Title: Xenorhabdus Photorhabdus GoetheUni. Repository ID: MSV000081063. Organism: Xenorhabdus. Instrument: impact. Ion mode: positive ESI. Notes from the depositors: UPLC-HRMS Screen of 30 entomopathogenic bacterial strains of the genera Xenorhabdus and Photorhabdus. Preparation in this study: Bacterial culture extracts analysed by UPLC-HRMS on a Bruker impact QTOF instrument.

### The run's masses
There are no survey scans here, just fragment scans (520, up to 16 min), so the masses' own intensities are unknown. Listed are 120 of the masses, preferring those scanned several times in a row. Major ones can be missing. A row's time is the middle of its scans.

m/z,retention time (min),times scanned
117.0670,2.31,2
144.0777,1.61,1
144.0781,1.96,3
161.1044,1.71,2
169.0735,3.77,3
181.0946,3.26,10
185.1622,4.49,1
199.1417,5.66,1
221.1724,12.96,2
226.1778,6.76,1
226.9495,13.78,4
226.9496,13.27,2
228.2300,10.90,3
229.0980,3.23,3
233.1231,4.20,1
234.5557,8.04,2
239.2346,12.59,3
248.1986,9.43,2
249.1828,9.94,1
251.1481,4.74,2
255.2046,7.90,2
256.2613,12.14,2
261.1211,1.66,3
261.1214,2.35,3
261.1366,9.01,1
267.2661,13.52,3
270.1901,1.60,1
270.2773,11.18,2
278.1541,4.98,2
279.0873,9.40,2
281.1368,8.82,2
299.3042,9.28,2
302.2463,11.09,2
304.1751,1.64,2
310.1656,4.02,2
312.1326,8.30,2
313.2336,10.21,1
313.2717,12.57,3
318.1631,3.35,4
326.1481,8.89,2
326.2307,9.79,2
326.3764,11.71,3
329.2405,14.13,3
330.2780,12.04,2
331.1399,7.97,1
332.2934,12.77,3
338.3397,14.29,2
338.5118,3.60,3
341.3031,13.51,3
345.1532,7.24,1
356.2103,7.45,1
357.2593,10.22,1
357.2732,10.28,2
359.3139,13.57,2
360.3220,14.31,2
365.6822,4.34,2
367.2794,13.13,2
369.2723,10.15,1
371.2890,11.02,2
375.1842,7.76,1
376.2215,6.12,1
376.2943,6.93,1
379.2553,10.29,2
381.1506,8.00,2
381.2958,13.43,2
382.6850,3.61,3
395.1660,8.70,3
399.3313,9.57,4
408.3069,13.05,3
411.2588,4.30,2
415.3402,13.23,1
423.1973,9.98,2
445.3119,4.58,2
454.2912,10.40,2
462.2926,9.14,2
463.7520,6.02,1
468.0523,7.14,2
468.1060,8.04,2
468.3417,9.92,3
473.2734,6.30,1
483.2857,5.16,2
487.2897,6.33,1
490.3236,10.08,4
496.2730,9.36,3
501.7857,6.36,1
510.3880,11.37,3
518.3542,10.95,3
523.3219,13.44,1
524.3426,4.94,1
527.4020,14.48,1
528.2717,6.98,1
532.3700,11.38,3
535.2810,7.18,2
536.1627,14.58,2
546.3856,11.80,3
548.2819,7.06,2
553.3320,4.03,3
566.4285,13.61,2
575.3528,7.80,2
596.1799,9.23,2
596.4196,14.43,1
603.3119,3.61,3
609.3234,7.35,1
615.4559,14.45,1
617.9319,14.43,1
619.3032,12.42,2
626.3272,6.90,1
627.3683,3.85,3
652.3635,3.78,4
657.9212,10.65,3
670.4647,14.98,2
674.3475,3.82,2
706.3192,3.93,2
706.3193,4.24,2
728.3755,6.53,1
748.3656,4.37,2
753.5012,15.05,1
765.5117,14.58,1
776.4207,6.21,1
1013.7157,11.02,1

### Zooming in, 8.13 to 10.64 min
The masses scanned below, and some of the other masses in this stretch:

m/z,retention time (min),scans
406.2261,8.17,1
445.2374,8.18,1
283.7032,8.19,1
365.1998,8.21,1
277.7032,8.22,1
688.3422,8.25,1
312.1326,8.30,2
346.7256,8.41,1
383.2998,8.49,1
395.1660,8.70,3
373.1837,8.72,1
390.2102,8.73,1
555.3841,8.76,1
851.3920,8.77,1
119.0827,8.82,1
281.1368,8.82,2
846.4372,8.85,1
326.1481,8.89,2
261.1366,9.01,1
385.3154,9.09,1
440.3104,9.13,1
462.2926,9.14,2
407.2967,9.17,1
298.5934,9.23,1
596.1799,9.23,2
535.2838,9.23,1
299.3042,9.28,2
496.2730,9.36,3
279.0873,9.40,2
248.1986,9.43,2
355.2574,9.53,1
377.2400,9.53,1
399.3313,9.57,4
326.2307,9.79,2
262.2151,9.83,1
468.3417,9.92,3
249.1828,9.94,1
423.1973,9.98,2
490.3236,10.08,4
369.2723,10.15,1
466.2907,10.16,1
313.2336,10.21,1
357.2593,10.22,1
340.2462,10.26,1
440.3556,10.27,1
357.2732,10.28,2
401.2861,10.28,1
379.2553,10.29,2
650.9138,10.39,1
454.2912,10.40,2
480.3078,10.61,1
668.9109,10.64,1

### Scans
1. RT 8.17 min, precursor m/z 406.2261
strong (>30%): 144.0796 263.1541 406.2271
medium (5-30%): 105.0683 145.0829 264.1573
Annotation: Small ions: 144.0796 C10H10N+, 105.0683 C8H9+.

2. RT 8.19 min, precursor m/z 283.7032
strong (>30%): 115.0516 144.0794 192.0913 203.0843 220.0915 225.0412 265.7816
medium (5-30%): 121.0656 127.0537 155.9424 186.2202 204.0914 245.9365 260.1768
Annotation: Unassigned.

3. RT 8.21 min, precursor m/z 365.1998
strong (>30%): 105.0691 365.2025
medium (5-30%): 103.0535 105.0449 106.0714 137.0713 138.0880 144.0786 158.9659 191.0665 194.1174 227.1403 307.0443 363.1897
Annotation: Small ions: 144.0786 C10H10N+, 105.0691 C8H9+, 103.0535 C8H7+.

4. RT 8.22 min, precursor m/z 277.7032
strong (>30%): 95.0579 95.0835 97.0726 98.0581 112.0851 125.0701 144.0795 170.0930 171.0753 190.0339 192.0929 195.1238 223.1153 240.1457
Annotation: No annotation.

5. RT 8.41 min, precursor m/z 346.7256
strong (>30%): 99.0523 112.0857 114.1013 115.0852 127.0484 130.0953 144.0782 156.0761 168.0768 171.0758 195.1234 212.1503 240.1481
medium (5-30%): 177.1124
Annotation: Small ions: 127.0484 C5H7N2O2+, 115.0852 C5H11N2O+, 114.1013 C5H12N3+, 112.0857 C5H10N3+.

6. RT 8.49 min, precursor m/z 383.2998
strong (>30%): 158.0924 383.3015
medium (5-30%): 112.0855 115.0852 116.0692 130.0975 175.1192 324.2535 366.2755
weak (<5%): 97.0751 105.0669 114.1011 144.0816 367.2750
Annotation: [M+H]+ of C20H38N4O3. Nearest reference: FA 14:1 amide of arginine; the fit is partial. (N-acyl amide).
Assigned peaks:
97.0751 = C5H9N2+
112.0855 = C5H10N3+
114.1011 = C5H12N3+
115.0852 = C5H11N2O+
116.0692 = C5H10NO2+
383.3015 = C20H39N4O3+ (precursor)

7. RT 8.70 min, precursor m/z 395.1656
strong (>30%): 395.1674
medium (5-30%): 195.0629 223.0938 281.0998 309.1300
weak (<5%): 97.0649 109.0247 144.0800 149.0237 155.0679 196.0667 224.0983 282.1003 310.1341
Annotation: Small ions: 144.0800 C10H10N+, 97.0649 C6H9O+.

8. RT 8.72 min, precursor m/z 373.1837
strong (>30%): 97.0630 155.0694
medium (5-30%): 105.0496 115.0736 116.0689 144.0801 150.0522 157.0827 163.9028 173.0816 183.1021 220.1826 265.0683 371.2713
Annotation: Likely formula C18H28O8 ([M+H]+, ion C18H29O8+). This ion alone may not settle the call. (p = 0.78).
Assigned peaks:
97.0630 = C6H9O+
115.0736 = C6H11O2+
155.0694 = C8H11O3+

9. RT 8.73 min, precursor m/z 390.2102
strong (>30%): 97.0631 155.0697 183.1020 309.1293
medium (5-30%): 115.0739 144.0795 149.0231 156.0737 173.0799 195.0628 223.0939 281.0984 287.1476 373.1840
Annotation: Elutes with scan 8, and the two masses fit one molecule, C18H28O8, as [M+H]+ there and [M+NH4]+ here. So this ion is probably C18H32NO8+.
Assigned peaks:
97.0631 = C6H9O+
115.0739 = C6H11O2+
155.0697 = C8H11O3+
173.0799 = C8H13O4+
183.1020 = C13H13N+•
195.0628 = C10H11O4+
287.1476 = C14H23O6+
309.1293 = C16H21O6+
373.1840 = C18H29O8+ loss of NH3

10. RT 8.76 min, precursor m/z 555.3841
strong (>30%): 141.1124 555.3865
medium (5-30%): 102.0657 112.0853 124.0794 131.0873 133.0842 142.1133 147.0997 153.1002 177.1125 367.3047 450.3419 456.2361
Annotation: Small ions: 112.0853 C5H10N3+.

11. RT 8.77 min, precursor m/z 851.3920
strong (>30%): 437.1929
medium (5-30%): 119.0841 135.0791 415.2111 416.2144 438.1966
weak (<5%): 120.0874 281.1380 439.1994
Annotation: Tentative composition C48H60NaO12+. This scan alone may not settle the call. (p = 0.77).
Assigned peaks:
119.0841 = C9H11+
135.0791 = C9H11O+
415.2111 = C17H35O11+

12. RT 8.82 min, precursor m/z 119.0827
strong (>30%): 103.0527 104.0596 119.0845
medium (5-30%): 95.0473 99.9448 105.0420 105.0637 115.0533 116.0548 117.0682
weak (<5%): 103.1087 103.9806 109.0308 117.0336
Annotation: Tentative composition C9H11+. Much of the strong signal is not assigned to this ion.

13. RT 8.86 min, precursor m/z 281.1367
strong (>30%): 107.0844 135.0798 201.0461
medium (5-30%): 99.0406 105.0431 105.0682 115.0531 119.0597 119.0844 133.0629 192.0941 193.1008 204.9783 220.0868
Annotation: Likely formula C15H20O5 ([M+H]+, ion C15H21O5+). (p = 0.74).
Assigned peaks:
105.0682 = C8H9+
107.0844 = C8H11+
115.0531 = C9H7+
119.0844 = C9H11+
133.0629 = C9H9O+
135.0798 = C9H11O+

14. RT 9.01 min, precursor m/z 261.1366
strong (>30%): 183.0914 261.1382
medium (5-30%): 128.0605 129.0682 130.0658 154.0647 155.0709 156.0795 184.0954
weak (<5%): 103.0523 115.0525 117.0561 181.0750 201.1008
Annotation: Small ions: 156.0795 C11H10N+, 154.0647 C11H8N+, 129.0682 C10H9+.

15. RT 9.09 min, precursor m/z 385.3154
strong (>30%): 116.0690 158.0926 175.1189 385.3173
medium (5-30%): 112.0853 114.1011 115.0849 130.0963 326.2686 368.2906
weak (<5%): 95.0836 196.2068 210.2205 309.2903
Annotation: C20H40N4O3, seen as [M+H]+. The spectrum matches C14:0 N-Acyl Arginine, CCCCCCCCCCCCCC(=O)NC(CCCN=C(N)N)C(=O)O (MSI level 2). Chain isomers are possible.
Assigned peaks:
112.0853 = C5H10N3+
114.1011 = C5H12N3+
115.0849 = C5H11N2O+
116.0690 = C5H10NO2+
130.0963 = C5H12N3O+
385.3173 = C20H41N4O3+ (precursor)

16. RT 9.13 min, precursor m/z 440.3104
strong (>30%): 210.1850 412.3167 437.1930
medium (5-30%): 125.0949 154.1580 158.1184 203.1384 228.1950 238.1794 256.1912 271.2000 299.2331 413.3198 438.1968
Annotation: Small ions: 154.1580 C10H20N+.

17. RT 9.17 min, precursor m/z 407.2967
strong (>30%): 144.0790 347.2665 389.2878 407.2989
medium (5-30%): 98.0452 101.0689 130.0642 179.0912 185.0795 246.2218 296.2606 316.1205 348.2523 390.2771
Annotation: Comes out with scan 15, and together they fit one molecule, C20H40N4O3, as [M+H]+ there and [M+Na]+ here. Without that clue: Small ions: 144.0790 C10H10N+, 130.0642 C9H8N+.

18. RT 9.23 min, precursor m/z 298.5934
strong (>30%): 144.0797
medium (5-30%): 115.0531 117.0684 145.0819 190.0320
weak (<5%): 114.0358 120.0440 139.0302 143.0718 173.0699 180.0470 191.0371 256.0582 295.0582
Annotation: No annotation.

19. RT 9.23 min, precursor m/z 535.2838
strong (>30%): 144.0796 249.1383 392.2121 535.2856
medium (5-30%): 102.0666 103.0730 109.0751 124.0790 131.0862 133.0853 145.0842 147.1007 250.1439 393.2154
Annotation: Small ions: 147.1007 C7H15O3+, 144.0796 C10H10N+, 133.0853 C6H13O3+, 109.0751 C6H9N2+.

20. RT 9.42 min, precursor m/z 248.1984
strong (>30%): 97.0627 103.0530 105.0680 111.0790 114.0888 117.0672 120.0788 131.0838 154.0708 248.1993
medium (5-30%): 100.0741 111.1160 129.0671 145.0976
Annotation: Tentatively 10-phenyldecanamide, NC(=O)CCCCCCCCCc1ccccc1 (C16H25NO, [M+H]+). (p = 0.60). Likely class: Benzene and substituted derivatives. This scan alone may not settle the call.
Assigned peaks:
100.0741 = C5H10NO+
103.0530 = C8H7+
105.0680 = C8H9+
111.0790 = C7H11O+
111.1160 = C8H15+
120.0788 = C8H10N+
131.0838 = C10H11+
248.1993 = C16H26NO+ (precursor)
Structure candidates for C16H25NO [M+H]+, most likely first:
10-phenyldecanamide, NC(=O)CCCCCCCCCc1ccccc1: 60%
none of these: 40%

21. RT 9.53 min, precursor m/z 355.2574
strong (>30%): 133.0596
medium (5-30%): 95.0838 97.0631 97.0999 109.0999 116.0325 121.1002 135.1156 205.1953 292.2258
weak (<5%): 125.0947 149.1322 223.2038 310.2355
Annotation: Likely formula C19H34N2O4 ([M+H]+, ion C19H35N2O4+). (p = 0.98). Likely class: Carboxylic acids and derivatives.
Assigned peaks:
95.0838 = C7H11+
97.0631 = C6H9O+
97.0999 = C7H13+
109.0999 = C8H13+
116.0325 = C4H6NO3+
121.1002 = C9H13+
125.0947 = C8H13O+
133.0596 = C4H9N2O3+
135.1156 = C10H15+
223.2038 = C15H27O+
292.2258 = C18H30NO2+ loss of CH5NO2

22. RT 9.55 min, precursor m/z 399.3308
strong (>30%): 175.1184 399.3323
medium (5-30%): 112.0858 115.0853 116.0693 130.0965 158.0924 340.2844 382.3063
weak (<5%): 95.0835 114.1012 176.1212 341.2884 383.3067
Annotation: [M+H]+, C21H42N4O3, CCCCCCCCCCCCCCC(=O)NC(CCCNC(=N)N)C(=O)O, Arg-C15:0 [level 2] The spectrum does not place double bonds or branches.
Assigned peaks:
112.0858 = C5H10N3+
114.1012 = C5H12N3+
115.0853 = C5H11N2O+
116.0693 = C5H10NO2+
130.0965 = C5H12N3O+
399.3323 = C21H43N4O3+ (precursor)

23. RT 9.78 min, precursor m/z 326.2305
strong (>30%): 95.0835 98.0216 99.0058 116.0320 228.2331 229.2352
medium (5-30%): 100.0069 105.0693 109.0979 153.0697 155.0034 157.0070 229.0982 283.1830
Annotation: Tentative composition C18H32NO4+. Much of the strong signal is not assigned to this ion.

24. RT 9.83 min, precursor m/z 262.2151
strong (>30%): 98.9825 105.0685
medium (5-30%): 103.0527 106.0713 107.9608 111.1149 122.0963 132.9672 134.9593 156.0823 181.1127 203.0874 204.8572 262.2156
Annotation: Likely formula C17H27NO ([M+H]+, ion C17H28NO+). (p = 0.85).
Assigned peaks:
103.0527 = C8H7+
105.0685 = C8H9+
111.1149 = C8H15+
122.0963 = C8H12N+
262.2156 = C17H28NO+ (precursor)
Structure candidates for C17H27NO [M+H]+, most likely first:
N-(2-phenylethyl)nonanamide, CCCCCCCCC(=O)NCCc1ccccc1 (in silico): 12%
none of these: 88%

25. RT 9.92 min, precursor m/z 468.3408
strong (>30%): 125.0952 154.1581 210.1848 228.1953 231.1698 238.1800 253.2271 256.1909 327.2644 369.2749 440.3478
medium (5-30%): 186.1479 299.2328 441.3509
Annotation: Tentative composition C25H46N3O5+. This ion alone may not settle the call.

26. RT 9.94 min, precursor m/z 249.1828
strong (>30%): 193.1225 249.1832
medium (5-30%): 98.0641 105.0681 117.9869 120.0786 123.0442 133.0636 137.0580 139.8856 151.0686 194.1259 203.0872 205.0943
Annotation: Tentative composition C16H25O2+. This scan alone may not settle the call.

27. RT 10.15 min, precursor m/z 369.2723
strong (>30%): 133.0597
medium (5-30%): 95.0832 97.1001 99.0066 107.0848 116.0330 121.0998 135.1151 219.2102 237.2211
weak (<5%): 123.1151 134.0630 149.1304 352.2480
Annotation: Likely formula C20H36N2O4 ([M+H]+, ion C20H37N2O4+). (p = 0.98). Likely class: Carboxylic acids and derivatives.
Assigned peaks:
97.1001 = C7H13+
99.0066 = C4H3O3+
107.0848 = C8H11+
116.0330 = C4H6NO3+
121.0998 = C9H13+
133.0597 = C4H9N2O3+
135.1151 = C10H15+
149.1304 = C11H17+

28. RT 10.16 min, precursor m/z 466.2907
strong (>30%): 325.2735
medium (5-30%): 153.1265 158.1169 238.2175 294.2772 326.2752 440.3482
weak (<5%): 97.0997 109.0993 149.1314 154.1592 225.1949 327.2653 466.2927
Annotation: [M+H]+ of LPE 17:1, C22H44NO7P (rule-based lipid annotation).
Assigned peaks:
109.0993 = C8H13+
153.1265 = C10H17O+
158.1169 = C8H16NO2+
294.2772 = C19H36NO+
466.2927 = C22H45NO7P+ (precursor)

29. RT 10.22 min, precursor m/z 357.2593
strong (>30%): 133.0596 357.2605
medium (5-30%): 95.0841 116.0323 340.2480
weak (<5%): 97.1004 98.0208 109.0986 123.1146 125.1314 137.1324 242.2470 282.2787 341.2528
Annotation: Small ions: 125.1314 C9H17+, 116.0323 C4H6NO3+, 97.1004 C7H13+, 95.0841 C7H11+.

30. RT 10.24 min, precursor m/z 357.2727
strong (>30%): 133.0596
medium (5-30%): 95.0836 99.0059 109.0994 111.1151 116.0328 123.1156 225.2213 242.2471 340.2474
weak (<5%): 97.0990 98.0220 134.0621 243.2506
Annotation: Likely formula C19H36N2O4 ([M+H]+, ion C19H37N2O4+). (p = 1.00). Likely class: Carboxylic acids and derivatives.
Assigned peaks:
98.0220 = C4H4NO2+
99.0059 = C4H3O3+
109.0994 = C8H13+
111.1151 = C8H15+
116.0328 = C4H6NO3+
123.1156 = C9H15+
133.0596 = C4H9N2O3+
242.2471 = C15H32NO+

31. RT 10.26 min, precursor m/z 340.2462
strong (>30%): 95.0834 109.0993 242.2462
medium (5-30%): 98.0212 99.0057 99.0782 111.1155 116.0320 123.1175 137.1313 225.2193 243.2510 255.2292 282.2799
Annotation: Appears at about the same time as scan 30, and together they fit one molecule, C19H36N2O4, as [M+H]+ there and [M+H-NH3]+ here. So this ion is probably C19H34NO4+.

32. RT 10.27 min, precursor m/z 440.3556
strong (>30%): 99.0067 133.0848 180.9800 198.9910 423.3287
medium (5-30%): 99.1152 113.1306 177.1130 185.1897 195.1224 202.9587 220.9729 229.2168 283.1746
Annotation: Tentative composition C22H50NO7+.

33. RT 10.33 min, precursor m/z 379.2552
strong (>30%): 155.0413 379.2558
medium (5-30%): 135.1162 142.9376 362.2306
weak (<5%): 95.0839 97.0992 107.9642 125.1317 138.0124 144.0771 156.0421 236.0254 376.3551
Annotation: Appears at about the same time as scan 30, and the two masses fit one molecule, C19H36N2O4, as [M+H]+ there and [M+Na]+ here. So this ion is probably C19H36N2NaO4+.
Assigned peaks:
95.0839 = C7H11+
125.1317 = C9H17+
135.1162 = C10H15+
144.0771 = C8H11NNa+
155.0413 = C4H8N2NaO3+
379.2558 = C19H36N2NaO4+ (precursor)

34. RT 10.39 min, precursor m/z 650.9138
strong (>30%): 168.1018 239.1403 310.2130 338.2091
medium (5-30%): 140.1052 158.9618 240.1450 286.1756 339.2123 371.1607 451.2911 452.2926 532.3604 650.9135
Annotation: Not annotated.

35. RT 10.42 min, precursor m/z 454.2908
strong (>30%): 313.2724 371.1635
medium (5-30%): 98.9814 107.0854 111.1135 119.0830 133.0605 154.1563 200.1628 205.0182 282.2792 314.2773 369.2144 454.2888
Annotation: [M+H]+ of LPE 16:0, C21H44NO7P (rule-based lipid annotation). The spectrum gives chain length, not branching or attachment site.
Assigned peaks:
107.0854 = C8H11+
200.1628 = C11H22NO2+
313.2724 = C19H37O3+
369.2144 = C20H34O4P+
454.2888 = C21H45NO7P+ (precursor)

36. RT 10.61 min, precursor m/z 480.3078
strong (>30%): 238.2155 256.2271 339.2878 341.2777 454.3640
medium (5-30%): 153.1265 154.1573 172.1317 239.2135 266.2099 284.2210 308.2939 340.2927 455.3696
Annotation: Level 3: LPE 18:1 | C23H46NO7P | [M+H]+.
Assigned peaks:
153.1265 = C10H17O+
154.1573 = C10H20N+
172.1317 = C9H18NO2+
238.2155 = C15H28NO+
266.2099 = C16H28NO2+
284.2210 = C16H30NO3+
339.2878 = C21H39O3+

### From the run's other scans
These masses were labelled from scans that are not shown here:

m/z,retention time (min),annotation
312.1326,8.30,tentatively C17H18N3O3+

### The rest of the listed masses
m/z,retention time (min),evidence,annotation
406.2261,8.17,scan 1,unassigned
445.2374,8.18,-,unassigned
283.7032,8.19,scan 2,unassigned
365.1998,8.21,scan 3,unassigned
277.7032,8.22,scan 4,unassigned
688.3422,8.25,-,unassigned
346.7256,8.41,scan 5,unassigned
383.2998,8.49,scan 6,"tentatively FA 14:1 amide of arginine or an isomer, C20H38N4O3 [M+H]+"
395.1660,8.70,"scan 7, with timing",probably [M+Na]+ of the molecule that gives 373.1837 (C18H28O8)
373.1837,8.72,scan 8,probably C18H28O8 [M+H]+
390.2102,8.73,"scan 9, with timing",probably [M+NH4]+ of the molecule that gives 373.1837 (C18H28O8)
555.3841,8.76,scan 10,unassigned
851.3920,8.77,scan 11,tentatively C48H60NaO12+
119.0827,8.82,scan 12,tentatively C9H11+ (the spectrum may be mixed)
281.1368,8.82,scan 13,probably C15H20O5 [M+H]+
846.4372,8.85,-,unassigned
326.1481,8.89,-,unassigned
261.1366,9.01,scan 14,unassigned
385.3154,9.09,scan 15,"putatively C14:0 N-Acyl Arginine or an isomer, C20H40N4O3 [M+H]+"
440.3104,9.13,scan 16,unassigned
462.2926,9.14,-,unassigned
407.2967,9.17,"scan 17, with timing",probably [M+Na]+ of the molecule that gives 385.3154 (putatively C14:0 N-Acyl Arginine or an isomer)
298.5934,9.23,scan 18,unassigned
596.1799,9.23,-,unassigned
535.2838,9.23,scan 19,unassigned
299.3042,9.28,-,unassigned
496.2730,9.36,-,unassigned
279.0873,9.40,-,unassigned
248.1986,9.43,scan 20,"tentatively 10-phenyldecanamide, C16H25NO [M+H]+"
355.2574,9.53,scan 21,probably C19H34N2O4 [M+H]+
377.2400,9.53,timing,probably [M+Na]+ of the molecule that gives 355.2574 (C19H34N2O4)
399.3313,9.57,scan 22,"putatively Arg-C15:0 or an isomer, C21H42N4O3 [M+H]+"
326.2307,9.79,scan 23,tentatively C18H32NO4+ (the spectrum may be mixed)
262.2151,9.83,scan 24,probably C17H27NO [M+H]+
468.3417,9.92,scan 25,tentatively C25H46N3O5+
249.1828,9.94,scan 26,tentatively C16H25O2+
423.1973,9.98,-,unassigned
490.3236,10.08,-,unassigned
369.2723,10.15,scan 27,probably C20H36N2O4 [M+H]+
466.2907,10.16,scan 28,"LPE 17:1, C22H44NO7P [M+H]+"
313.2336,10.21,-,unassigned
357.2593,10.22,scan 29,unassigned
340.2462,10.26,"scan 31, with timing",probably [M+H-NH3]+ of the molecule that gives 357.2732 (C19H36N2O4)
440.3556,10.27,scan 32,tentatively C22H50NO7+
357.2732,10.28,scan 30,probably C19H36N2O4 [M+H]+
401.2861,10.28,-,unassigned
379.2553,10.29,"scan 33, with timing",probably [M+Na]+ of the molecule that gives 357.2732 (C19H36N2O4)
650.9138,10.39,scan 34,unassigned
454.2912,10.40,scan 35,"LPE 16:0, C21H44NO7P [M+H]+"
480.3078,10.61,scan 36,"LPE 18:1, C23H46NO7P [M+H]+"
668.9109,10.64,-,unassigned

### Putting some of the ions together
- At 8.72 min, 3 masses probably come from one molecule, C18H28O8: 373.1837 [M+H]+, 395.1660 [M+Na]+ and 390.2102 [M+NH4]+.
- At 9.09 min, 2 masses probably come from one molecule, putatively C14:0 N-Acyl Arginine or an isomer (C20H40N4O3): 385.3154 [M+H]+ and 407.2967 [M+Na]+.
- At 9.53 min, 2 masses probably come from one molecule, C19H34N2O4: 355.2574 [M+H]+ and 377.2400 [M+Na]+.
- At 10.28 min, 3 masses probably come from one molecule, C19H36N2O4: 357.2732 [M+H]+, 379.2553 [M+Na]+ and 340.2462 [M+H-NH3]+.